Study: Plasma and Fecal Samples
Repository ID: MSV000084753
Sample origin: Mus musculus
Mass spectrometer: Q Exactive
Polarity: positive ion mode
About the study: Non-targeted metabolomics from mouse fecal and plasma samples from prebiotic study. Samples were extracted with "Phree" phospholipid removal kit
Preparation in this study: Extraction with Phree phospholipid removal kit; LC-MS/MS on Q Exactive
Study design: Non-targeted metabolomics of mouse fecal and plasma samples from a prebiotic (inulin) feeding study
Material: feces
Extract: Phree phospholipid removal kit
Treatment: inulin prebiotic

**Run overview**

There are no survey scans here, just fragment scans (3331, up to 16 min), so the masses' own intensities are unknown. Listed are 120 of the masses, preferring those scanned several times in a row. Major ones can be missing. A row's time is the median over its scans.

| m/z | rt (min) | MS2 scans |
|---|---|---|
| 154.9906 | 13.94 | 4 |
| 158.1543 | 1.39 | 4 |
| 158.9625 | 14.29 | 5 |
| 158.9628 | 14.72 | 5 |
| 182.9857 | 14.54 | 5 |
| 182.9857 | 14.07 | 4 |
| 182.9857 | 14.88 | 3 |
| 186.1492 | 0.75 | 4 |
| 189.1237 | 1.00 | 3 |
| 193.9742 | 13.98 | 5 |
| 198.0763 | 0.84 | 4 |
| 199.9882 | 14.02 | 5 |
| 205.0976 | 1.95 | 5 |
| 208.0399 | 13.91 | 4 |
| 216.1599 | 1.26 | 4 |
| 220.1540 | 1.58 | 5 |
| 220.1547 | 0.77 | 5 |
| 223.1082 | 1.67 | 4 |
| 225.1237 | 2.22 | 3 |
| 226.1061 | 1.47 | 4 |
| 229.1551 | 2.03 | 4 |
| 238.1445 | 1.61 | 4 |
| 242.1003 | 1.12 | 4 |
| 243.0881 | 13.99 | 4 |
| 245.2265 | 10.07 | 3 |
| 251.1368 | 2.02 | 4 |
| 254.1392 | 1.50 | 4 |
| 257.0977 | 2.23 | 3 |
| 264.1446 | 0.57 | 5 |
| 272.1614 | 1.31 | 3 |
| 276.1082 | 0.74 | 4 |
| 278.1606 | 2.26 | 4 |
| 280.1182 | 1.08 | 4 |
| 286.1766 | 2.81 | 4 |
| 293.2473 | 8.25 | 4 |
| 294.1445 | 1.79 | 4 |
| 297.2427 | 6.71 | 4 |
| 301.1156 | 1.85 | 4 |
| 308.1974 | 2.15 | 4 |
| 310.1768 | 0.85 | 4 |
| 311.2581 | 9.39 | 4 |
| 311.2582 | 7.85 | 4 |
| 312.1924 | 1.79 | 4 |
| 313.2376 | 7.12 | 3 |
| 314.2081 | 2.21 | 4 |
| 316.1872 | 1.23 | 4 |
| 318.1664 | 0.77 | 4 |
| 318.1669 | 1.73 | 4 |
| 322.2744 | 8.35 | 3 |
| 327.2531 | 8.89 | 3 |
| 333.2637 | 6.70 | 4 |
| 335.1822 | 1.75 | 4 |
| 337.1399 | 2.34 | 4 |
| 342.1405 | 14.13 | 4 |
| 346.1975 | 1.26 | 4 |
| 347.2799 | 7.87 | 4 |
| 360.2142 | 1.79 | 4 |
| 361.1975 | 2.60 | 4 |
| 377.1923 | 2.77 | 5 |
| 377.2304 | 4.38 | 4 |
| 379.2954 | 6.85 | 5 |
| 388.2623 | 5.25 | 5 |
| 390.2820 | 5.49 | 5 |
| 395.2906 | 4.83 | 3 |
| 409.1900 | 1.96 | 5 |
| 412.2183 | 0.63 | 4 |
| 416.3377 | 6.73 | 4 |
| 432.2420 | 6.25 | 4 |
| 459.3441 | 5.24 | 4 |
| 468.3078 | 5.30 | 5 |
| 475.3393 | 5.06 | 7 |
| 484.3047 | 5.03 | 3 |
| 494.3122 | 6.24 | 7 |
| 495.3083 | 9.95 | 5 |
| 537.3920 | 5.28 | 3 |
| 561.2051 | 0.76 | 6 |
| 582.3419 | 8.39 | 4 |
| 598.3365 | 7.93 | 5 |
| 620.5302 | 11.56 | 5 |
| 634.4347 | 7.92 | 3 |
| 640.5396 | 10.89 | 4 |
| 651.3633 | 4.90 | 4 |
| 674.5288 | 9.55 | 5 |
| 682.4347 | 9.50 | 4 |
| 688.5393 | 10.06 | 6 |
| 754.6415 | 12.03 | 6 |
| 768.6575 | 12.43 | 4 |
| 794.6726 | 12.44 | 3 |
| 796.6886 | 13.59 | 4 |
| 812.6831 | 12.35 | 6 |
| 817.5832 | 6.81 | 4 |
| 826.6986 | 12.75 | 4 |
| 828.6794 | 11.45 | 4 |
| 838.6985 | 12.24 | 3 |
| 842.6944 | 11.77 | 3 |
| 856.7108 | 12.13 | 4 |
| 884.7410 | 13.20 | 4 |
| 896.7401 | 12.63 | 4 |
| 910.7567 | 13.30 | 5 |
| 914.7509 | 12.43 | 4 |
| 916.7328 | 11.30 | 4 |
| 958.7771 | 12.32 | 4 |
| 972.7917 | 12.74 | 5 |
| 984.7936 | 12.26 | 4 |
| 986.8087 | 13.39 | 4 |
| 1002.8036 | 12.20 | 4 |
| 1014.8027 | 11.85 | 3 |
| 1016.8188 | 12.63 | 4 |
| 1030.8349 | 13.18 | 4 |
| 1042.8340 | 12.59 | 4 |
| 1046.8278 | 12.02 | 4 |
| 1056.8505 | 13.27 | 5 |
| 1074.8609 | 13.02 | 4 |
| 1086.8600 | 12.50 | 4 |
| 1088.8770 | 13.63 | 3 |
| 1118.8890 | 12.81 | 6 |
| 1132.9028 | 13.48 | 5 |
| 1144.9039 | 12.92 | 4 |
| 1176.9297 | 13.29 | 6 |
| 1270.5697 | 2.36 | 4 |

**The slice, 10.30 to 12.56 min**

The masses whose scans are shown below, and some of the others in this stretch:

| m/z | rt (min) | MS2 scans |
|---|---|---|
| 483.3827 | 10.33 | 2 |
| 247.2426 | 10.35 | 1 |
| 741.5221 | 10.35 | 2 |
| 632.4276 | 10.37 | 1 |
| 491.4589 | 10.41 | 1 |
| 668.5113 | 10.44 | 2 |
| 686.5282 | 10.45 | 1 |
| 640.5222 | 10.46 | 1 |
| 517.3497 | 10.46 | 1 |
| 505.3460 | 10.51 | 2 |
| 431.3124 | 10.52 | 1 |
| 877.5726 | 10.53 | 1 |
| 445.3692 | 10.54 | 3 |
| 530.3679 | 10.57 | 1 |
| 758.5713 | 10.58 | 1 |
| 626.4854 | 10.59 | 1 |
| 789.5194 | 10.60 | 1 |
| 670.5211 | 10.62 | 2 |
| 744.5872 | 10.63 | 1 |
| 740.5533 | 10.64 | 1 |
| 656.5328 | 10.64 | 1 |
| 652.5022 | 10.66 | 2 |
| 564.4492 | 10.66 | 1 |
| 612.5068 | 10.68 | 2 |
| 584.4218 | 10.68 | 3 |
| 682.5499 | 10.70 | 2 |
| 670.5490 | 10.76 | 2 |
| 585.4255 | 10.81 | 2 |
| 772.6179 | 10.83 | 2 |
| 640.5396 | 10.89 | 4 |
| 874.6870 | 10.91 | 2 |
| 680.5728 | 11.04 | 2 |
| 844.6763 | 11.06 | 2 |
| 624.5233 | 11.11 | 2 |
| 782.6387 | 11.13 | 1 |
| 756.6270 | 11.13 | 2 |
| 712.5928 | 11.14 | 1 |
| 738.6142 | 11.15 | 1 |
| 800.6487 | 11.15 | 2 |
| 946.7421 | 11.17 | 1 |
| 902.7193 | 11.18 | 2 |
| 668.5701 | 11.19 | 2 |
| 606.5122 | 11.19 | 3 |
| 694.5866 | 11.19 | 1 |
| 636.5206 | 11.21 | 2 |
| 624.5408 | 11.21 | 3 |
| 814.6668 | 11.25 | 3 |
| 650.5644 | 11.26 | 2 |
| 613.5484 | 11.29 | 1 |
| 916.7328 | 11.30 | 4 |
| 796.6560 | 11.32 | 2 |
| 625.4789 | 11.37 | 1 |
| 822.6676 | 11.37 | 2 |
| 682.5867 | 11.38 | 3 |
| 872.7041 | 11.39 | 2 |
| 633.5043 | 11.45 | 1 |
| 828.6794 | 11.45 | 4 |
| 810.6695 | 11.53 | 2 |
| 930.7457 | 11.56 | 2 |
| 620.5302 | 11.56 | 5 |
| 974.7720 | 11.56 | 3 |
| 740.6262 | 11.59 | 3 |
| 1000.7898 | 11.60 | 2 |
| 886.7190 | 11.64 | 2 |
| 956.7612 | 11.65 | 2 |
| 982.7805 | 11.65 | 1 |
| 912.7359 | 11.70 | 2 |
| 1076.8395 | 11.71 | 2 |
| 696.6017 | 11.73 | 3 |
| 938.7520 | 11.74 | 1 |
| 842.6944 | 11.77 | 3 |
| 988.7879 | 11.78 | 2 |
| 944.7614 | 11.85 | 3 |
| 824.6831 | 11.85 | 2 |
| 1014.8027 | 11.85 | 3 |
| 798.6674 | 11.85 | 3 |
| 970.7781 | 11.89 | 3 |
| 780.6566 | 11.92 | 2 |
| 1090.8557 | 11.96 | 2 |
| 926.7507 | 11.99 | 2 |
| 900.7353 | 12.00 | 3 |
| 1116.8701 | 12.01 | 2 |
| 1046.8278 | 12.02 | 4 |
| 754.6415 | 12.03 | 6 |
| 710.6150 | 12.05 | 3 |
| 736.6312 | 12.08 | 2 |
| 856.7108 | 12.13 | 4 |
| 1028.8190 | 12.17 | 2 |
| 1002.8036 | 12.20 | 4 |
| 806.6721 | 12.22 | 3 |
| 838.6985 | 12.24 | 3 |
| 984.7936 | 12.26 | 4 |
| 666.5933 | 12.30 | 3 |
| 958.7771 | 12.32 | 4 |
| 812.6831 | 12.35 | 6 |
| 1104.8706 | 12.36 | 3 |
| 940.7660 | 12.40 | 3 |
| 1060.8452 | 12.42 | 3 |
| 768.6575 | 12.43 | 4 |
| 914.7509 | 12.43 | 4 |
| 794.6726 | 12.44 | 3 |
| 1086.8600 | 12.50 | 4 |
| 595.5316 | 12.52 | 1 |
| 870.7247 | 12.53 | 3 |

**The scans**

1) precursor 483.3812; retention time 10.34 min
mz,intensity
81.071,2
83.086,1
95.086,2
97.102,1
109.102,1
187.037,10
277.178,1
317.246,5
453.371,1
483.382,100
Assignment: Precursor loses CH2O to 453.371. Low-mass fragments fit 109.102 C8H13+, 97.102 C7H13+, 95.086 C7H11+, 83.086 C6H11+, 81.071 C6H9+. Formula: undetermined. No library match.

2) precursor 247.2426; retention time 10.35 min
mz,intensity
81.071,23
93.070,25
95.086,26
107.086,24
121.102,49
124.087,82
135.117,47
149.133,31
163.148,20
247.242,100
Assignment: Ion formula C18H31+; adduct and structure open. Confidence 1.00.
Peak formulas, by exact mass: 247.242 precursor; 163.148 C12H19+ (loss of C6H12); 149.133 C11H17+ (loss of C7H14); 135.117 C10H15+; 121.102 C9H13+; 107.086 C8H11+; 95.086 C7H11+; 93.070 C7H9+; 81.071 C6H9+

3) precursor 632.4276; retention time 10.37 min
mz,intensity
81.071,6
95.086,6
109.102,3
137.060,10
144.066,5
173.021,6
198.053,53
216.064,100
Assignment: Low-mass fragments fit 95.086 C7H11+, 81.071 C6H9+. Tentative formulas, best first: C33H63NO8P+ 0.33. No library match.

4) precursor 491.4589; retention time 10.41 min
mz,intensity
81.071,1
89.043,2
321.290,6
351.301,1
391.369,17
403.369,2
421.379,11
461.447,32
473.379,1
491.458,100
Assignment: Tentative formulas, best first: C31H59N2O2+ 0.50. Assuming C31H59N2O2+: assigned ions: 461.447 C30H57N2O+, 421.379 C26H49N2O2+, 403.369 C26H47N2O+, 391.369 C25H47N2O+, 351.301 C21H39N2O2+, 321.290 C20H37N2O+. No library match.

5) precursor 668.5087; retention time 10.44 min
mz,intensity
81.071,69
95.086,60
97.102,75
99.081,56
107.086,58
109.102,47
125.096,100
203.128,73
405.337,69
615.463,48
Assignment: Tentative formulas, best first: C38H70NO8+ 0.76. The first would be C38H69NO8 as [M+H]+. Assuming C38H70NO8+: peaks explained: 615.463 C38H63O6+, 405.337 C26H45O3+, 203.128 C10H19O4+, 125.096 C8H13O+, 109.102 C8H13+, 107.086 C8H11+, 99.081 C6H11O+, 97.102 C7H13+, 95.086 C7H11+, 81.071 C6H9+. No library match.

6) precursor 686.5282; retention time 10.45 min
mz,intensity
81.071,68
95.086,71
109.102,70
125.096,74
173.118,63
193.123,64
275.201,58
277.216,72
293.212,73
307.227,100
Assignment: Low-mass fragments fit 125.096 C8H13O+, 109.102 C8H13+, 95.086 C7H11+, 81.071 C6H9+. Formula: undetermined. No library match.

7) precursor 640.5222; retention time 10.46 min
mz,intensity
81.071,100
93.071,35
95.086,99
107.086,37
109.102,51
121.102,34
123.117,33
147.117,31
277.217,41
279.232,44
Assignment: Low-mass fragments fit 147.117 C11H15+, 123.117 C9H15+, 121.102 C9H13+, 109.102 C8H13+, 107.086 C8H11+, 95.086 C7H11+, 93.071 C7H9+, 81.071 C6H9+. Tentative formulas, best first: C41H71NO2P+ 0.09. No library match.

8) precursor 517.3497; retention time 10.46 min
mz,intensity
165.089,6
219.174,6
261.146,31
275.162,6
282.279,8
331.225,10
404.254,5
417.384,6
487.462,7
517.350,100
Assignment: C29H50NaO6+; most likely C29H50O6 as [M+Na]+. No structure assigned. Another ion of the same compound would help confirm this. Confidence 0.73.
Peak formulas, by exact mass: 517.350 precursor; 404.254 C22H37NaO5+•; 331.225 C19H32NaO3+; 275.162 C15H24NaO3+; 261.146 C14H22NaO3+; 219.174 C15H23O+; 165.089 C8H14NaO2+

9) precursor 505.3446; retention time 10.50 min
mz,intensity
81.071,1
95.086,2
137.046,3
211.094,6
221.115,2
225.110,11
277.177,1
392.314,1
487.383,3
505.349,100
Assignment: Low-mass fragments fit 95.086 C7H11+, 81.071 C6H9+. Formula: undetermined. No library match.

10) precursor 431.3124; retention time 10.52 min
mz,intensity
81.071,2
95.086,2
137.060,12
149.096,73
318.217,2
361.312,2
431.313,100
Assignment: Ion formula probably C22H43N2O6+. This spectrum alone may not be enough to confirm it. Confidence 0.61.
Peak formulas, by exact mass: 431.313 precursor; 149.096 C10H13O+; 137.060 C8H9O2+
Ranked candidates for C22H42N2O6 [M+H]+: N-3-hydroxy-13-methyl-hexadecanoyl glycyl-serine, CC(C)CCCCCCCCCCCC(O)CC(=O)NCC(=O)NC(CO)C(=O)O 11%; not listed 89%

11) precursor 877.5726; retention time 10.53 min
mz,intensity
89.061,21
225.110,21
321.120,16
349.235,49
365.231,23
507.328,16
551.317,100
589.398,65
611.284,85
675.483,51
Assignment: Low-mass fragments fit 89.061 C4H9O2+. Commonly read as 89.061 (polyethylene glycol unit), though other structures fit. Formula: undetermined. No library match.

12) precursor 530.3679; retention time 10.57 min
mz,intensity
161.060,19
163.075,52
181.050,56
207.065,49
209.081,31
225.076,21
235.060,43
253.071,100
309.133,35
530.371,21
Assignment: C28H52NO8+; most likely C28H48O8 as [M+NH4]+. No structure assigned. Confidence 0.88.
Peak formulas, by exact mass: 530.371 precursor; 253.071 C12H13O6+; 235.060 C12H11O5+; 225.076 C11H13O5+; 209.081 C11H13O4+; 207.065 C11H11O4+; 181.050 C9H9O4+; 163.075 C10H11O2+; 161.060 C10H9O2+

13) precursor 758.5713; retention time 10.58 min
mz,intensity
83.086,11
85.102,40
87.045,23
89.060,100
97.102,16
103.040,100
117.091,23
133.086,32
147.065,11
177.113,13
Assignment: Low-mass fragments fit 117.091 C6H13O2+, 103.040 C4H7O3+, 97.102 C7H13+, 89.060 C4H9O2+, 87.045 C4H7O2+, 85.102 C6H13+, 83.086 C6H11+. Commonly read as 89.060 (polyethylene glycol unit), though other structures fit. Formula: undetermined. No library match.

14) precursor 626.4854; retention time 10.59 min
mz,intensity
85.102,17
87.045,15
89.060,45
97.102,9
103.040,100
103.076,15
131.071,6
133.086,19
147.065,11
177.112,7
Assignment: Tentatively CCCCCCCCCCCCCCCCOCCOCCOCCOCCOCCOCCOCCOCC(=O)O or a related isomer (C32H64O10, [M+NH4]+). Confidence 0.68. Likely class: Carboxylic acids and derivatives.
Peak formulas, by exact mass: 177.112 C8H17O4+; 147.065 C6H11O4+; 133.086 C6H13O3+; 131.071 C6H11O3+; 103.076 C5H11O2+; 103.040 C4H7O3+; 97.102 C7H13+; 89.060 C4H9O2+; 87.045 C4H7O2+; 85.102 C6H13+

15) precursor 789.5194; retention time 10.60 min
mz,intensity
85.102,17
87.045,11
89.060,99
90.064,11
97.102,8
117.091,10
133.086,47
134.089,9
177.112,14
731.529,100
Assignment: Low-mass fragments fit 117.091 C6H13O2+, 97.102 C7H13+, 89.060 C4H9O2+, 87.045 C4H7O2+, 85.102 C6H13+. Commonly read as 89.060 (polyethylene glycol unit), though other structures fit. Formula: undetermined. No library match.

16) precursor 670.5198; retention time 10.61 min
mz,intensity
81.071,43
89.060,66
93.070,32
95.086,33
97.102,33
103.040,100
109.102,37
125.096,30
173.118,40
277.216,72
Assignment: Low-mass fragments fit 125.096 C8H13O+, 109.102 C8H13+, 103.040 C4H7O3+, 97.102 C7H13+, 95.086 C7H11+, 93.070 C7H9+, 89.060 C4H9O2+, 81.071 C6H9+. Commonly read as 89.060 (polyethylene glycol unit), though other structures fit. Formula: undetermined. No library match.

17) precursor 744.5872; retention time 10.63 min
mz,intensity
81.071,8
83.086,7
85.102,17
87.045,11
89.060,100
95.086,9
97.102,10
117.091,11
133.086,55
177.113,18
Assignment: Tentatively CCCCCCCCCCCCCCCCOCCOCCOCCOCCOCCOCCOCCOCCOCCOCCOCCO or a related isomer (C38H78O12, [M+NH4]+). Confidence 0.60. Likely class: Organooxygen compounds.
Peak formulas, by exact mass: 177.113 C8H17O4+; 133.086 C6H13O3+; 117.091 C6H13O2+; 97.102 C7H13+; 95.086 C7H11+; 89.060 C4H9O2+; 87.045 C4H7O2+; 85.102 C6H13+; 83.086 C6H11+; 81.071 C6H9+

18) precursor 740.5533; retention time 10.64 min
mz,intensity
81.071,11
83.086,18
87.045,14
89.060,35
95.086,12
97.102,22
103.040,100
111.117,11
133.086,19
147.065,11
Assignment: Tentatively CCCCCCCCC=CCCCCCCCCOCCOCCOCCOCCOCCOCCOCCOCCOCCOCC(=O)O or a related isomer (C38H74O12, [M+NH4]+). Confidence 0.53. Likely class: Carboxylic acids and derivatives.
Peak formulas, by exact mass: 147.065 C6H11O4+; 133.086 C6H13O3+; 111.117 C8H15+; 103.040 C4H7O3+; 97.102 C7H13+; 95.086 C7H11+; 89.060 C4H9O2+; 87.045 C4H7O2+; 83.086 C6H11+; 81.071 C6H9+

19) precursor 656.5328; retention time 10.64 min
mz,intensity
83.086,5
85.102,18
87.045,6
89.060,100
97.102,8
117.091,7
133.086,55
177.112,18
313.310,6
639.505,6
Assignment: Tentatively CCCCCCCCCCCCCCCCOCCOCCOCCOCCOCCOCCOCCOCCOCCO or a related isomer (C34H70O10, [M+NH4]+). Confidence 0.67. Likely class: Organooxygen compounds.
Peak formulas, by exact mass: 639.505 C34H71O10+ (loss of NH3); 313.310 C20H41O2+; 117.091 C6H13O2+; 97.102 C7H13+; 87.045 C4H7O2+; 85.102 C6H13+; 83.086 C6H11+

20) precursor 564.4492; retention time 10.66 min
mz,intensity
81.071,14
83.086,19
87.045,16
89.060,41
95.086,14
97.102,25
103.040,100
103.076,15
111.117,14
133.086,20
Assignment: Tentative formulas, best first: C30H62NO8+ 0.66. The first would be C30H58O8 as [M+NH4]+. Assuming C30H62NO8+: fragment formulas: 111.117 C8H15+, 103.076 C5H11O2+, 103.040 C4H7O3+, 97.102 C7H13+, 95.086 C7H11+, 87.045 C4H7O2+, 83.086 C6H11+, 81.071 C6H9+. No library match.

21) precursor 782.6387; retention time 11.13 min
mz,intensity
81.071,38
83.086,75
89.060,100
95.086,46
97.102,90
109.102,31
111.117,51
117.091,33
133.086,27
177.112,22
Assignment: Ion formula probably C42H88NO11+. Another ion of the same compound would help confirm this. Confidence 0.55.
Peak formulas, by exact mass: 117.091 C6H13O2+; 111.117 C8H15+; 109.102 C8H13+; 97.102 C7H13+; 95.086 C7H11+; 83.086 C6H11+; 81.071 C6H9+

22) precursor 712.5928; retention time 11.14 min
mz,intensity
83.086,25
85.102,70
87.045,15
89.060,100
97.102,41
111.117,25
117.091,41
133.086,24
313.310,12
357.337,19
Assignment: C38H82NO10+; most likely C38H78O10 as [M+NH4]+. No structure assigned. Confidence 0.71.
Peak formulas, by exact mass: 357.337 C22H45O3+; 313.310 C20H41O2+; 117.091 C6H13O2+; 111.117 C8H15+; 97.102 C7H13+; 87.045 C4H7O2+; 85.102 C6H13+; 83.086 C6H11+
Ranked candidates for C38H78O10 [M+NH4]+: CCCCCCCCCCCCCCOCCOCCOCCOC(C)COC(C)COC(C)COC(C)COC(C)COC(C)CO (in silico) 8%; CCCCCCCCCCCCCCOCC(C)OCC(C)OCC(C)OCC(C)OCC(C)OCC(C)OCCOCCOCCO 6%; not listed 86%

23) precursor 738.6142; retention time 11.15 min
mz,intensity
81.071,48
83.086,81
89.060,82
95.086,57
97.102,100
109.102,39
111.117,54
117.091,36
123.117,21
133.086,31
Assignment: Ion formula probably C40H84NO10+. Another ion of the same compound would help confirm this. Confidence 0.65.
Peak formulas, by exact mass: 123.117 C9H15+; 117.091 C6H13O2+; 111.117 C8H15+; 109.102 C8H13+; 97.102 C7H13+; 95.086 C7H11+; 83.086 C6H11+; 81.071 C6H9+

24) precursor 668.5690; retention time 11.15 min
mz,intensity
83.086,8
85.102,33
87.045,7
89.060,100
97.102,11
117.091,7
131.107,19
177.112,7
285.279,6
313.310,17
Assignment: Ion formula probably C36H78NO9+. Confidence 0.56.
Peak formulas, by exact mass: 313.310 C20H41O2+; 285.279 C18H37O2+; 131.107 C7H15O2+; 117.091 C6H13O2+; 97.102 C7H13+; 87.045 C4H7O2+; 85.102 C6H13+; 83.086 C6H11+
Ranked candidates for C36H74O9 [M+NH4]+: CCCCCCCCCCCCCCCCOCCOCCOCCOCCOCCOCCOCCOCCOCCCC 11%; not listed 89%

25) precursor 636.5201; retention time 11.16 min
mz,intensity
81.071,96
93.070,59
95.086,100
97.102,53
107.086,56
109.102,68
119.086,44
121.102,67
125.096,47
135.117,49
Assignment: Tentative formulas, best first: C38H70NO6+ 0.85. The first would be C38H66O6 as [M+NH4]+. Assuming C38H70NO6+: assigned ions: 135.117 C10H15+, 125.096 C8H13O+, 121.102 C9H13+, 119.086 C9H11+, 109.102 C8H13+, 107.086 C8H11+, 97.102 C7H13+, 95.086 C7H11+, 93.070 C7H9+, 81.071 C6H9+. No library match.

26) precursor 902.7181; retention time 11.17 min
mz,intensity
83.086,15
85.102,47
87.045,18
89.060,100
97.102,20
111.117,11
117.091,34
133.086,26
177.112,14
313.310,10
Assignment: Low-mass fragments fit 117.091 C6H13O2+, 111.117 C8H15+, 97.102 C7H13+, 89.060 C4H9O2+, 87.045 C4H7O2+, 85.102 C6H13+, 83.086 C6H11+. Commonly read as 89.060 (polyethylene glycol unit), though other structures fit. Formula: undetermined. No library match.

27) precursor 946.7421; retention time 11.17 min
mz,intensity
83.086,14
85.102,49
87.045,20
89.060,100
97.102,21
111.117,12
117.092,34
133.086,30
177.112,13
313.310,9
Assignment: Low-mass fragments fit 117.092 C6H13O2+, 111.117 C8H15+, 97.102 C7H13+, 89.060 C4H9O2+, 87.045 C4H7O2+, 85.102 C6H13+, 83.086 C6H11+. Commonly read as 89.060 (polyethylene glycol unit), though other structures fit. Formula: undetermined. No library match.

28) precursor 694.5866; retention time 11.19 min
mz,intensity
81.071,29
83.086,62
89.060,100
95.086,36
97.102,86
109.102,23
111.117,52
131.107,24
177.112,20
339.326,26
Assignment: Ion formula probably C38H80NO9+. Another ion of the same compound would help confirm this. Confidence 0.53.
Peak formulas, by exact mass: 339.326 C22H43O2+; 131.107 C7H15O2+; 111.117 C8H15+; 109.102 C8H13+; 97.102 C7H13+; 95.086 C7H11+; 83.086 C6H11+; 81.071 C6H9+

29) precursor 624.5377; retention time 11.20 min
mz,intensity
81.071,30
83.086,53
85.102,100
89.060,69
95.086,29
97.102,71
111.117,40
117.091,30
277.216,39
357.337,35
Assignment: Low-mass fragments fit 117.091 C6H13O2+, 111.117 C8H15+, 97.102 C7H13+, 95.086 C7H11+, 89.060 C4H9O2+, 85.102 C6H13+, 83.086 C6H11+, 81.071 C6H9+. Commonly read as 89.060 (polyethylene glycol unit), though other structures fit. Formula: undetermined. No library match.

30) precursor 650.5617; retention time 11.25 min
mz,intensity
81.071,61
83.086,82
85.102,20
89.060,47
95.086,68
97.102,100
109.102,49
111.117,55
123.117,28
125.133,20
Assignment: Low-mass fragments fit 125.133 C9H17+, 123.117 C9H15+, 111.117 C8H15+, 109.102 C8H13+, 97.102 C7H13+, 95.086 C7H11+, 89.060 C4H9O2+, 85.102 C6H13+, 83.086 C6H11+, 81.071 C6H9+. Commonly read as 89.060 (polyethylene glycol unit), though other structures fit. Formula: undetermined. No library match.

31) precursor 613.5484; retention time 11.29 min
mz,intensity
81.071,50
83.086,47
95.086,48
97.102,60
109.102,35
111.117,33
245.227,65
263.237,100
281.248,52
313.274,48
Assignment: Low-mass fragments fit 111.117 C8H15+, 109.102 C8H13+, 97.102 C7H13+, 95.086 C7H11+, 83.086 C6H11+, 81.071 C6H9+. Formula: undetermined. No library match.

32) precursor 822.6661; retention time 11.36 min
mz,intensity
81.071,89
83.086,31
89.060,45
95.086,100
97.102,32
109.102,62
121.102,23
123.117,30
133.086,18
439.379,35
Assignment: Low-mass fragments fit 123.117 C9H15+, 121.102 C9H13+, 109.102 C8H13+, 97.102 C7H13+, 95.086 C7H11+, 89.060 C4H9O2+, 83.086 C6H11+, 81.071 C6H9+. Commonly read as 89.060 (polyethylene glycol unit), though other structures fit. Formula: undetermined. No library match.

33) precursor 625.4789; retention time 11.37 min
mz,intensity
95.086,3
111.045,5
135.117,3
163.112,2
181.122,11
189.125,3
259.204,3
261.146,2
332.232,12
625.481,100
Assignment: Tentative formulas, best first: C35H65N2O7+ 0.50. Assuming C35H65N2O7+: assigned product ions: 261.146 C11H21N2O5+, 181.122 C11H17O2+, 163.112 C11H15O+, 135.117 C10H15+, 111.045 C6H7O2+, 95.086 C7H11+. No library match.

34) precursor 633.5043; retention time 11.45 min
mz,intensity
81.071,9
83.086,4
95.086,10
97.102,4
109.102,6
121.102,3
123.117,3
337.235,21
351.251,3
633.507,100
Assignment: Likely rhizochalin, CC(N)C(O)CCCCCCCC(=O)CCCCCCCCCCCCCCC(OC1OC(CO)C(O)C(O)C1O)C(C)N or a close isomer (C34H68N2O8, [M+H]+). Confidence 0.70.
Peak formulas, by exact mass: 633.507 precursor; 351.251 C16H35N2O6+; 337.235 C15H33N2O6+; 123.117 C9H15+; 121.102 C9H13+; 109.102 C8H13+; 97.102 C7H13+; 95.086 C7H11+; 83.086 C6H11+; 81.071 C6H9+

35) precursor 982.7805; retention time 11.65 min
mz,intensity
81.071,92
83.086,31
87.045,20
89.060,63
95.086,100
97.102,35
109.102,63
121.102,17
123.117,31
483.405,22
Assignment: Low-mass fragments fit 123.117 C9H15+, 121.102 C9H13+, 109.102 C8H13+, 97.102 C7H13+, 95.086 C7H11+, 89.060 C4H9O2+, 87.045 C4H7O2+, 83.086 C6H11+, 81.071 C6H9+. Commonly read as 89.060 (polyethylene glycol unit), though other structures fit. Formula: undetermined. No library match.

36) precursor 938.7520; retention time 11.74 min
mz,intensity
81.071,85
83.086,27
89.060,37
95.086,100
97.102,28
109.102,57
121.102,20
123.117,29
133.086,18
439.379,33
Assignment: Low-mass fragments fit 123.117 C9H15+, 121.102 C9H13+, 109.102 C8H13+, 97.102 C7H13+, 95.086 C7H11+, 89.060 C4H9O2+, 83.086 C6H11+, 81.071 C6H9+. Commonly read as 89.060 (polyethylene glycol unit), though other structures fit. Formula: undetermined. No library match.

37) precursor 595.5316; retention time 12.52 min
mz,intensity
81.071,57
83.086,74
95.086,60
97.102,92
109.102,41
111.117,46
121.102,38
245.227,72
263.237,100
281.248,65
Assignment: Ion formula probably C37H71O5+.
Peak formulas, by exact mass: 281.248 C18H33O2+; 263.237 C18H31O+; 245.227 C18H29+; 121.102 C9H13+; 111.117 C8H15+; 109.102 C8H13+; 97.102 C7H13+; 95.086 C7H11+; 83.086 C6H11+; 81.071 C6H9+

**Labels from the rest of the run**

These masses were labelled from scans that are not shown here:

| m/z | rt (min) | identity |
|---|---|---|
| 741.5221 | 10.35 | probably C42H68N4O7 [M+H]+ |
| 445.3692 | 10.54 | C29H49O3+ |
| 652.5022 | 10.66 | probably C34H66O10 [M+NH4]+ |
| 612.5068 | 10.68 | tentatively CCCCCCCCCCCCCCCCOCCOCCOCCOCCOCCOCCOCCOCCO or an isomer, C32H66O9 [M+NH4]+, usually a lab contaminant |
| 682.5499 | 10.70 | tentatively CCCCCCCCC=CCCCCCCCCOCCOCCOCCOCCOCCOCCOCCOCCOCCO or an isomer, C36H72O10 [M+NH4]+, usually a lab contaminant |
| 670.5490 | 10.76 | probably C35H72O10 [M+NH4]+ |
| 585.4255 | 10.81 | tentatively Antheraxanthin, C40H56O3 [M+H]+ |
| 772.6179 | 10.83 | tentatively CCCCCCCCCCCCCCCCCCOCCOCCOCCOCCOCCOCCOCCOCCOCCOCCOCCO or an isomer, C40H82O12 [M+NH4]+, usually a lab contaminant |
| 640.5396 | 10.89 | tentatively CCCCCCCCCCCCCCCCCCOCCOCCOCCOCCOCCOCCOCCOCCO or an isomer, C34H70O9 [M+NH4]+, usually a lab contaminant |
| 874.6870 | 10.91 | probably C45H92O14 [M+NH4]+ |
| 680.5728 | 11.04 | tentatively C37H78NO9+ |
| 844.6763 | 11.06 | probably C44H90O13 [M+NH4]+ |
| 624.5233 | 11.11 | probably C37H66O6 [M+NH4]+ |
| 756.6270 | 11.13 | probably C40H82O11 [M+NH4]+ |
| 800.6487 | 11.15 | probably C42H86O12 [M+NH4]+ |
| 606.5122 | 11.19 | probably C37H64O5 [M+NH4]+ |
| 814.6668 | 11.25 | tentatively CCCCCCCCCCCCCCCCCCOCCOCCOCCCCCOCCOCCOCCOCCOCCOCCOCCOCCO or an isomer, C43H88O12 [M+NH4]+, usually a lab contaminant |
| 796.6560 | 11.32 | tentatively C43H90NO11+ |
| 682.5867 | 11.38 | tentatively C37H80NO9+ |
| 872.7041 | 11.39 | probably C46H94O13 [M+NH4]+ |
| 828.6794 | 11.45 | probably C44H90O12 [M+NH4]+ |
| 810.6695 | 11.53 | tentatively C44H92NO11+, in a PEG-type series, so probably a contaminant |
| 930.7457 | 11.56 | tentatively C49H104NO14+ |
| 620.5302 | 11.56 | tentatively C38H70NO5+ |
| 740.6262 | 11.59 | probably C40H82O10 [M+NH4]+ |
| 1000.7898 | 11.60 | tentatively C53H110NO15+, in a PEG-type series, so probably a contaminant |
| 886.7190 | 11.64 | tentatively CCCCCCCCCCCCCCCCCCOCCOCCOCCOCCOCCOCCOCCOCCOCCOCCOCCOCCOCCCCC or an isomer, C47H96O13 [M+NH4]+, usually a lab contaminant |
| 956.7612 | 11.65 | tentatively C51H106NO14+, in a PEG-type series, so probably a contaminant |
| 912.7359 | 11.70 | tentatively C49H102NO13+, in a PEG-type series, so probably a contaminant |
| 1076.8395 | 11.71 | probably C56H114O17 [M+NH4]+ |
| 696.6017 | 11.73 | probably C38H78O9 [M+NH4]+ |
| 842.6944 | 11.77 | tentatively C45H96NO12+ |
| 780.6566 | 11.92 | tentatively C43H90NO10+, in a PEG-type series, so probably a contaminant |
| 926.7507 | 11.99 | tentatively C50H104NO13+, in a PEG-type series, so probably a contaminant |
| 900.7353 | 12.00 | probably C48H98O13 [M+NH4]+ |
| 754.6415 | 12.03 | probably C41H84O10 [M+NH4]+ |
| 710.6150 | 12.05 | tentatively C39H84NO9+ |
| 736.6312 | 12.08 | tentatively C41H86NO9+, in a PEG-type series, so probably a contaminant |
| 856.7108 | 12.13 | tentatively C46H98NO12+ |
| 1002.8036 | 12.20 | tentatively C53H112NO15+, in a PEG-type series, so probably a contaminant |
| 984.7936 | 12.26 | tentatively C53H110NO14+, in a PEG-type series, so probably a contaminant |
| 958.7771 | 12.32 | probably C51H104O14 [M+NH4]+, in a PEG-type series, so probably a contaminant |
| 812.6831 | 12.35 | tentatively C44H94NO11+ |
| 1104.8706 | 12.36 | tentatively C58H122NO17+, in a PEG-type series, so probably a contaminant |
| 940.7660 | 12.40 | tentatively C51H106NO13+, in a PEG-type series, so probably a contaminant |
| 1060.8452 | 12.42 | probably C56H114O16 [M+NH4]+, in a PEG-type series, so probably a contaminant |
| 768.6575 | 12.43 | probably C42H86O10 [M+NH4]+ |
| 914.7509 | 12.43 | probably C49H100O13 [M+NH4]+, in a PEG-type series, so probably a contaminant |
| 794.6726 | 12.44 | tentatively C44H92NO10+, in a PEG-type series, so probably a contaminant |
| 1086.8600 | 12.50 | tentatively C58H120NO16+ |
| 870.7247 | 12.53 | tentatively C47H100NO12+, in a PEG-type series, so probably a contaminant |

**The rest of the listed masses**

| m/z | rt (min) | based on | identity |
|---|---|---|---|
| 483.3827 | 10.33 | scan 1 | no label |
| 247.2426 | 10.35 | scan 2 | C18H31+ |
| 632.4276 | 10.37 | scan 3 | no label |
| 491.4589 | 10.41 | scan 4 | no label |
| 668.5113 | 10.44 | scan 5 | no label |
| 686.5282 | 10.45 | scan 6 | no label |
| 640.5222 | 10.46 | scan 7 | no label |
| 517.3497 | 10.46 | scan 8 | probably C29H50O6 [M+Na]+ |
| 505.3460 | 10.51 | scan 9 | no label |
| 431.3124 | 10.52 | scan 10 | tentatively C22H43N2O6+ |
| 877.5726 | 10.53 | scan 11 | no label |
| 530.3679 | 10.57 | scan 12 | probably C28H48O8 [M+NH4]+ |
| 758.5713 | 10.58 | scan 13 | no label |
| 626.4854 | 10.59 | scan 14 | tentatively CCCCCCCCCCCCCCCCOCCOCCOCCOCCOCCOCCOCCOCC(=O)O or an isomer, C32H64O10 [M+NH4]+, usually a lab contaminant |
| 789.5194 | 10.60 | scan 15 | no label |
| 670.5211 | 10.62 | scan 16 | no label |
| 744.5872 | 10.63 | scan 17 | tentatively CCCCCCCCCCCCCCCCOCCOCCOCCOCCOCCOCCOCCOCCOCCOCCOCCO or an isomer, C38H78O12 [M+NH4]+, usually a lab contaminant |
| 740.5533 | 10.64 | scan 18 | tentatively CCCCCCCCC=CCCCCCCCCOCCOCCOCCOCCOCCOCCOCCOCCOCCOCC(=O)O or an isomer, C38H74O12 [M+NH4]+, usually a lab contaminant |
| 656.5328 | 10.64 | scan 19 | tentatively CCCCCCCCCCCCCCCCOCCOCCOCCOCCOCCOCCOCCOCCOCCO or an isomer, C34H70O10 [M+NH4]+, usually a lab contaminant |
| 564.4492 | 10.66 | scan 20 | no label |
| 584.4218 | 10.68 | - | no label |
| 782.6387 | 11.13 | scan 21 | tentatively C42H88NO11+ |
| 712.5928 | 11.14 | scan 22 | probably C38H78O10 [M+NH4]+ |
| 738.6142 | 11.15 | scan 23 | tentatively C40H84NO10+ |
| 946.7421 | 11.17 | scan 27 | no label |
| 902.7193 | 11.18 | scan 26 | no label |
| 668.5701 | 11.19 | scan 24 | tentatively C36H78NO9+ |
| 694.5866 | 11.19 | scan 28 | tentatively C38H80NO9+ |
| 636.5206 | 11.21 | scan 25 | no label |
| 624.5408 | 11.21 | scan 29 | no label |
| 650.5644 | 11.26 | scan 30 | no label |
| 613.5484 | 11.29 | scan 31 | no label |
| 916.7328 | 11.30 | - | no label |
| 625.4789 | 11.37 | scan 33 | no label |
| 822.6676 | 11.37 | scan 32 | no label |
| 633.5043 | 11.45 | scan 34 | likely rhizochalin or an isomer, C34H68N2O8 [M+H]+ |
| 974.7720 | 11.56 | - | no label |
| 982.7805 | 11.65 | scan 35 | no label |
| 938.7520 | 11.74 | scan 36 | no label |
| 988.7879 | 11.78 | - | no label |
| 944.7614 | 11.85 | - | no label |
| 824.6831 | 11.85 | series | probably a PEG-type polymer or detergent, one of a series 44.026 Da apart in neutral mass |
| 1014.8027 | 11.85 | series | probably a PEG-type polymer or detergent, one of a series 44.026 Da apart in neutral mass |
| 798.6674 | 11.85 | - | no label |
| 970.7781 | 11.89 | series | probably a PEG-type polymer or detergent, one of a series 44.026 Da apart in neutral mass |
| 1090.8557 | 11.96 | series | probably a PEG-type polymer or detergent, one of a series 44.026 Da apart in neutral mass |
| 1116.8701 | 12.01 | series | probably a PEG-type polymer or detergent, one of a series 44.026 Da apart in neutral mass |
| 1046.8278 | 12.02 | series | probably a PEG-type polymer or detergent, one of a series 44.026 Da apart in neutral mass |
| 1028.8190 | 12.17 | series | probably a PEG-type polymer or detergent, one of a series 44.026 Da apart in neutral mass |
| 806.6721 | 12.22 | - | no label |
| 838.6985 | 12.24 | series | probably a PEG-type polymer or detergent, one of a series 44.026 Da apart in neutral mass |
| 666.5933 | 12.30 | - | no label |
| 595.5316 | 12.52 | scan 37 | tentatively C37H71O5+ |